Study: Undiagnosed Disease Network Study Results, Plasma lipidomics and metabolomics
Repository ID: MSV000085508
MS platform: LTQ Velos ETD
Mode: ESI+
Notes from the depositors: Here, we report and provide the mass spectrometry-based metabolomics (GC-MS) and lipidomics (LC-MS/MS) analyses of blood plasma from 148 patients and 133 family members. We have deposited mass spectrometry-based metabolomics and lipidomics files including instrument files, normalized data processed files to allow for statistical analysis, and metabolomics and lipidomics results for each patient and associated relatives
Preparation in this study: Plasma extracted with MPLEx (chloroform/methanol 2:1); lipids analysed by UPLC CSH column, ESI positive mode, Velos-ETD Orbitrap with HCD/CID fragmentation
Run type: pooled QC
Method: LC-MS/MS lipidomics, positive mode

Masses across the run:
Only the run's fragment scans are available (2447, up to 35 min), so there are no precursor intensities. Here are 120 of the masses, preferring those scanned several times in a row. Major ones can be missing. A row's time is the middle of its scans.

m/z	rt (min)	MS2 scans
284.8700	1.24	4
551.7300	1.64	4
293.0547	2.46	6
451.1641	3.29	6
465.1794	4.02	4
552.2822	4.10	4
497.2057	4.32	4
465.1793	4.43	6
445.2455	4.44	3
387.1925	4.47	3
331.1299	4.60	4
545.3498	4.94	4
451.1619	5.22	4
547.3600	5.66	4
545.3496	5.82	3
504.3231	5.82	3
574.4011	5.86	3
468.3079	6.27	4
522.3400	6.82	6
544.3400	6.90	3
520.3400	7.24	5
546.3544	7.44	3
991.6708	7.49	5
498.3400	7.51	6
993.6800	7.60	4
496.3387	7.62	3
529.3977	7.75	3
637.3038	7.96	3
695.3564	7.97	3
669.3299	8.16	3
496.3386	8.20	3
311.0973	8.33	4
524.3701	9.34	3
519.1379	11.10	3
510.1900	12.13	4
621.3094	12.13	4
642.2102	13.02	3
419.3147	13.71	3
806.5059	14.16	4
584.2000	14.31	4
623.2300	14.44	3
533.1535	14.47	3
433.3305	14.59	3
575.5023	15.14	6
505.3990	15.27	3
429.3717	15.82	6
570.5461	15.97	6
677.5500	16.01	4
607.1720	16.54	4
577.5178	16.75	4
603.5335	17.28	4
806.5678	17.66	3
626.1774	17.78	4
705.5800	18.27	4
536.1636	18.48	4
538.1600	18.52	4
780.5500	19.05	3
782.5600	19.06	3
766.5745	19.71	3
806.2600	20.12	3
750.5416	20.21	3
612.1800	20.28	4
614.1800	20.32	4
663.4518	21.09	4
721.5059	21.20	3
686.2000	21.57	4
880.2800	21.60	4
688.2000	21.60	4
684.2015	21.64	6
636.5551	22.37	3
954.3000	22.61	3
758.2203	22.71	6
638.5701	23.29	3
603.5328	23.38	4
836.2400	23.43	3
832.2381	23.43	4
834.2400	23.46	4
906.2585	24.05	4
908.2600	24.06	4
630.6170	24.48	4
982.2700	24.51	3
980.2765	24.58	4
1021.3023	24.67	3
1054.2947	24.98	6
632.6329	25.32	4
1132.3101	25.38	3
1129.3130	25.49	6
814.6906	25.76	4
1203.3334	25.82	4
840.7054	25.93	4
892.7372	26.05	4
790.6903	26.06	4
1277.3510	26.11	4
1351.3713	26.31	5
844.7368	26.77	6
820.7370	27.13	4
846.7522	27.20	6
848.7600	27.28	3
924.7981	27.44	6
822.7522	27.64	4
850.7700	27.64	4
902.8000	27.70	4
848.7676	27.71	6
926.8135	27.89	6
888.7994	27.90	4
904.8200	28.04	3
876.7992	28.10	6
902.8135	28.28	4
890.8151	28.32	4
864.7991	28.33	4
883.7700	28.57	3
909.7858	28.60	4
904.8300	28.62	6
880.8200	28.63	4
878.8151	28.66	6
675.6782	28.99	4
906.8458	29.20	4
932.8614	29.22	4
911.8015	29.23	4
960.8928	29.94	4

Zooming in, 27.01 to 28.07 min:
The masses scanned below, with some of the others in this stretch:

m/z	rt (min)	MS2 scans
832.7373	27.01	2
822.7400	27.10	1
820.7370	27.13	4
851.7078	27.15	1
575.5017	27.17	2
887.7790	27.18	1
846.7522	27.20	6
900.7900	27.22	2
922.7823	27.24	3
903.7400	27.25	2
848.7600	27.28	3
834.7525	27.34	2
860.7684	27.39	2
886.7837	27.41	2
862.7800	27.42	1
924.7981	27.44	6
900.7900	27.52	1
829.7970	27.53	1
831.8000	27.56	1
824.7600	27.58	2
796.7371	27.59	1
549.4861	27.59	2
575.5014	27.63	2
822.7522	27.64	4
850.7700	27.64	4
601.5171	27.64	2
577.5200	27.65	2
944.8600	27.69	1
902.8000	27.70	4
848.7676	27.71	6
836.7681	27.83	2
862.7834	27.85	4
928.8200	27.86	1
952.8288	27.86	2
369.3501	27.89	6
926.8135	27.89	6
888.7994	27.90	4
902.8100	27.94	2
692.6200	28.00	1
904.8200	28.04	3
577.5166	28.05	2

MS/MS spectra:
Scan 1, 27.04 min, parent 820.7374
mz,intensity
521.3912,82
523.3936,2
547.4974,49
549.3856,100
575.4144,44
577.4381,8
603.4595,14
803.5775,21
Composition C51H98NO6+; not identified further. A better scan would help confirm this. Much of the strong signal is not assigned to this ion.

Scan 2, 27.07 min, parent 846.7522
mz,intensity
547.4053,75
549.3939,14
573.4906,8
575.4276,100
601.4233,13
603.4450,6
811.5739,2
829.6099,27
Composition C53H100NO6+; not identified further. A better scan would help confirm this. Much of the strong signal is not assigned to this ion.

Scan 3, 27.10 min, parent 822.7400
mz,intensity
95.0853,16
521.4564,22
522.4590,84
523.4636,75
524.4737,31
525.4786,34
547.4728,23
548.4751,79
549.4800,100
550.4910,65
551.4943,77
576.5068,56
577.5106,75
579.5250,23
Best ion formula, uncertain: C51H98NO6+. What was isolated is the M+2 isotope of that ion.

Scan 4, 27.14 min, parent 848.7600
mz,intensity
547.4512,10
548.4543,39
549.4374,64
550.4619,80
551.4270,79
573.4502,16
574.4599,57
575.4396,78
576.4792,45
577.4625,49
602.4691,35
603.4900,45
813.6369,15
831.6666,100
Best ion formula, uncertain: C53H100NO6+. What was isolated is the M+2 isotope of that ion.

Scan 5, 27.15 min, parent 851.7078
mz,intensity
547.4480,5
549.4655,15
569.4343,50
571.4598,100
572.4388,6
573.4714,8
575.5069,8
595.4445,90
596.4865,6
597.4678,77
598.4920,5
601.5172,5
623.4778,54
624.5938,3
Best ion formula, uncertain: C53H96NaO6+. A better scan would help confirm this. Much of the strong signal is not assigned to this ion.

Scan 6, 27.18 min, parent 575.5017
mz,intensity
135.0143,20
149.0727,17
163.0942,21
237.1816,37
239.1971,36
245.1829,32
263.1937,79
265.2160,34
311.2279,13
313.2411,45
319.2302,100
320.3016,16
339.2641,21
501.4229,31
Composition C37H67O4+; not identified further. A better scan would help confirm this. Much of the strong signal is not assigned to this ion.

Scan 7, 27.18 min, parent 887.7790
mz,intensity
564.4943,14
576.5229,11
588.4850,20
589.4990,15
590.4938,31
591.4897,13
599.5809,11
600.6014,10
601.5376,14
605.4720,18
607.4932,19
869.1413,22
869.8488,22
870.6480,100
Best ion formula, uncertain: C55H103N2O6+. Another ion of the same compound would help confirm this.

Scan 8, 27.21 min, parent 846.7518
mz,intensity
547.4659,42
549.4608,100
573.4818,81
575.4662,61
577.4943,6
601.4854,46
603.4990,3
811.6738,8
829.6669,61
Best ion formula, uncertain: C53H100NO6+. Much of the strong signal is not assigned to this ion.

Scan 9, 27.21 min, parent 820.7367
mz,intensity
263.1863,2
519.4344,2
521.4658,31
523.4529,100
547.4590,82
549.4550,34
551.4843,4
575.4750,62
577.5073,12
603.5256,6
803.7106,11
Best ion formula, uncertain: C51H98NO6+.

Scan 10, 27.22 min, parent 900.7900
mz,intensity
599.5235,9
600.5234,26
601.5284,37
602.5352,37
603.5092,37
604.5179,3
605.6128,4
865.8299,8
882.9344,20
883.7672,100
Composition C57H104NO6+; not identified further. What was isolated is the M+2 isotope of that ion.

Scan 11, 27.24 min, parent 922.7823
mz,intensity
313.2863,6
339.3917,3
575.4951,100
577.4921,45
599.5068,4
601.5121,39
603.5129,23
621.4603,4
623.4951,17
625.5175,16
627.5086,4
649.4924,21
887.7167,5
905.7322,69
Composition C59H104NO6+; not identified further.

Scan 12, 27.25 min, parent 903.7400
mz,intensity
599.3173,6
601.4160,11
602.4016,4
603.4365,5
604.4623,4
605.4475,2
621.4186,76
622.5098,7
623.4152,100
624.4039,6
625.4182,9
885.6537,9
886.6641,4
Composition C57H100NaO6+; not identified further. A better scan would help confirm this.

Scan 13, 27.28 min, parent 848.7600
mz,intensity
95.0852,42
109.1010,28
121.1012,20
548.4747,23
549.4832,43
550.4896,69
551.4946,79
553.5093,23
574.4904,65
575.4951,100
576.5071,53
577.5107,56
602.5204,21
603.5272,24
Composition C53H100NO6+; not identified further. What was isolated is the M+2 isotope of that ion.

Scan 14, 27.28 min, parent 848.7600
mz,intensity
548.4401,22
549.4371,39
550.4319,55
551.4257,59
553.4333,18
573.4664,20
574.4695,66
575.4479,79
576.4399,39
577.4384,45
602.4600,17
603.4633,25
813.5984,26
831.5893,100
Composition C53H100NO6+; not identified further. What was isolated is the M+2 isotope of that ion.

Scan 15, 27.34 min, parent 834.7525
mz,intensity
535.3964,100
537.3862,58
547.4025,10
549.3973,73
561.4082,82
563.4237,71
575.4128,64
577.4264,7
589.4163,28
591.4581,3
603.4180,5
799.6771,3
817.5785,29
Best ion formula, uncertain: C52H100NO6+. Much of the strong signal is not assigned to this ion.

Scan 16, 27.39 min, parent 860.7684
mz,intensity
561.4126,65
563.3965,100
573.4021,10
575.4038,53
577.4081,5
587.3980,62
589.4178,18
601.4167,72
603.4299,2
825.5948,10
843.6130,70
Best ion formula, uncertain: C54H102NO6+. A better scan would help confirm this. Much of the strong signal is not assigned to this ion.

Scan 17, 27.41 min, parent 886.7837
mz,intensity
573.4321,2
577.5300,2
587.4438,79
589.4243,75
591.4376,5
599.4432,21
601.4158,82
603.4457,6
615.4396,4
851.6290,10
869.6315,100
Composition C56H104NO6+; not identified further. A better scan would help confirm this. Much of the strong signal is not assigned to this ion.

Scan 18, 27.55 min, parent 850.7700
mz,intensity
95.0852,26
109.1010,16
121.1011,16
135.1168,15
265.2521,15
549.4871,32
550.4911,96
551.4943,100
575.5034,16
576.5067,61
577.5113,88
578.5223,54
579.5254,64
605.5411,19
Low-mass fragments fit 135.1168 C10H15+, 121.1011 C9H13+, 109.1010 C8H13+, 95.0852 C7H11+.

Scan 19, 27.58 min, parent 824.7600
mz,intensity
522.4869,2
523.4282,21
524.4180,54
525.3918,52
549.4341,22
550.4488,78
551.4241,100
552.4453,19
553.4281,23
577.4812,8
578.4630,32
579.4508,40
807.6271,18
Best ion formula, uncertain: C51H100NO6+. What was isolated is the M+2 isotope of that ion.

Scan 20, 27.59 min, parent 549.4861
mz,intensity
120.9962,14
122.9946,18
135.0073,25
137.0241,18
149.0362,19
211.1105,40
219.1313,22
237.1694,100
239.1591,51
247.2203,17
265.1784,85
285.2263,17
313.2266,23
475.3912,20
Composition C35H65O4+; not identified further. A better scan would help confirm this.

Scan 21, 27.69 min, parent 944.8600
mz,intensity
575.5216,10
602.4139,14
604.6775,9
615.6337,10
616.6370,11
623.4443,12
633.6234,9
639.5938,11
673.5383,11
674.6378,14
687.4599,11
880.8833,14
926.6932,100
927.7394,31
Best ion formula, uncertain: C60H114NO6+.

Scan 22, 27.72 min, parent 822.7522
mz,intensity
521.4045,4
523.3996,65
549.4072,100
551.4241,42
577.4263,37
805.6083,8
Composition C51H100NO6+; not identified further. A better scan would help confirm this. Much of the strong signal is not assigned to this ion.

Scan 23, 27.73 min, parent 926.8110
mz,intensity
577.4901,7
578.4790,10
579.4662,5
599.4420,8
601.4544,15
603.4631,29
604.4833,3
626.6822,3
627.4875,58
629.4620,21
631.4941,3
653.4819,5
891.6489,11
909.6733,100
Composition C59H108NO6+; not identified further. A better scan would help confirm this. Much of the strong signal is not assigned to this ion.

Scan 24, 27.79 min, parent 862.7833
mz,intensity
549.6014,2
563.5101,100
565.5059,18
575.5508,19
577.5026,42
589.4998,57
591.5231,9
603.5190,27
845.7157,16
Composition C54H104NO6+; not identified further.

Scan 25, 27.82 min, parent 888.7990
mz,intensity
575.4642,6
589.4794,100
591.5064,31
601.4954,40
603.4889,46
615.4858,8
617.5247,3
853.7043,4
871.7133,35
Composition C56H106NO6+; not identified further.

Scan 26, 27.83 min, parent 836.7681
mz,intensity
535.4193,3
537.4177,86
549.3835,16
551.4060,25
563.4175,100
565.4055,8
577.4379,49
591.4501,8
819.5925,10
Composition C52H102NO6+; not identified further. A better scan would help confirm this. Much of the strong signal is not assigned to this ion.

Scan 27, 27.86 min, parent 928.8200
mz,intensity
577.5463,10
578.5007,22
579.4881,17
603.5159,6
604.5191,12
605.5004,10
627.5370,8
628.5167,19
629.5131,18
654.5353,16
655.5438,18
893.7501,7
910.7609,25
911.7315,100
Composition C59H108NO6+; not identified further. What was isolated is the M+2 isotope of that ion.

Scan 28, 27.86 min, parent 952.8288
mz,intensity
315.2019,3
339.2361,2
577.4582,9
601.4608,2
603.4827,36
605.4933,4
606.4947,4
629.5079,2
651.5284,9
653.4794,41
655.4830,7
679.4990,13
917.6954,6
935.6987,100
Best ion formula, uncertain: C61H110NO6+. A better scan would help confirm this. Much of the strong signal is not assigned to this ion.

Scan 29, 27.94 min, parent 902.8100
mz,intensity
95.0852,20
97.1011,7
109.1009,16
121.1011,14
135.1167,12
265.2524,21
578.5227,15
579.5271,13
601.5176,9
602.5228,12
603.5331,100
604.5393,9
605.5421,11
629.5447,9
Best ion formula, uncertain: C57H106NO6+.

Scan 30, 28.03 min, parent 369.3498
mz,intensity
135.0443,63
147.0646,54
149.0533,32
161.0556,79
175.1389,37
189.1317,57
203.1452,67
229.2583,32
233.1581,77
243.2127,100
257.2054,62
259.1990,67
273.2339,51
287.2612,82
Best ion formula, uncertain: C27H45+. A better scan would help confirm this. Much of the strong signal is not assigned to this ion.

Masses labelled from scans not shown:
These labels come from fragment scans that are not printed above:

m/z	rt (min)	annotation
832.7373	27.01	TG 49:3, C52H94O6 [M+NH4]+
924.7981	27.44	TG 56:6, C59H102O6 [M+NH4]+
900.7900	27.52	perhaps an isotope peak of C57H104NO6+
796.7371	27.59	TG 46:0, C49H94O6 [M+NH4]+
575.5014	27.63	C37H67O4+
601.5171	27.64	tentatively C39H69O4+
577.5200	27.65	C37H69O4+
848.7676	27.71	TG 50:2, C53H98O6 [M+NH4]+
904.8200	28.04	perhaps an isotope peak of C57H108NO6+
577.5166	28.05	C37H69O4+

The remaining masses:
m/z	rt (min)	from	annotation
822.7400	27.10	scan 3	perhaps an isotope peak of C51H98NO6+
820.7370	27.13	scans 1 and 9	probably C51H98NO6+ (the spectrum may be mixed)
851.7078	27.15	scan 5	tentatively C53H96NaO6+ (the spectrum may be mixed)
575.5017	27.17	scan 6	probably C37H67O4+ (the spectrum may be mixed)
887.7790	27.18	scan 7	tentatively C55H103N2O6+
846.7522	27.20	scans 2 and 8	probably C53H100NO6+ (the spectrum may be mixed)
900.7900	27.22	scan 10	perhaps an isotope peak of C57H104NO6+
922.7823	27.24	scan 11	probably C59H104NO6+
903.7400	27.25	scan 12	probably C57H100NaO6+
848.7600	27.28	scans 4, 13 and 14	perhaps an isotope peak of C53H100NO6+
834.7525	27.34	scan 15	tentatively C52H100NO6+ (the spectrum may be mixed)
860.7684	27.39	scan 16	tentatively C54H102NO6+ (the spectrum may be mixed)
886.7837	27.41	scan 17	probably C56H104NO6+ (the spectrum may be mixed)
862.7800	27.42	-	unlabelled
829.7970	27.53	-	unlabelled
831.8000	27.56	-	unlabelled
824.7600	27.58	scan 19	perhaps an isotope peak of C51H100NO6+
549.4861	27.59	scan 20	probably C35H65O4+
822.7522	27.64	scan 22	probably C51H100NO6+ (the spectrum may be mixed)
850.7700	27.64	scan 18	unlabelled
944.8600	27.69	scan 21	tentatively C60H114NO6+
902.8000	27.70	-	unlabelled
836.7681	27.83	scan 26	probably C52H102NO6+ (the spectrum may be mixed)
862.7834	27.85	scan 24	probably C54H104NO6+
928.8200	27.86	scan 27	perhaps an isotope peak of C59H108NO6+
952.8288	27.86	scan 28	tentatively C61H110NO6+ (the spectrum may be mixed)
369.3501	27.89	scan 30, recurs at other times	tentatively C27H45+ (the spectrum may be mixed) (perhaps background, or a peak's tail)
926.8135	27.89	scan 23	probably C59H108NO6+ (the spectrum may be mixed)
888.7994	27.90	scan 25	probably C56H106NO6+
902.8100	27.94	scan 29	perhaps an isotope peak of C57H106NO6+
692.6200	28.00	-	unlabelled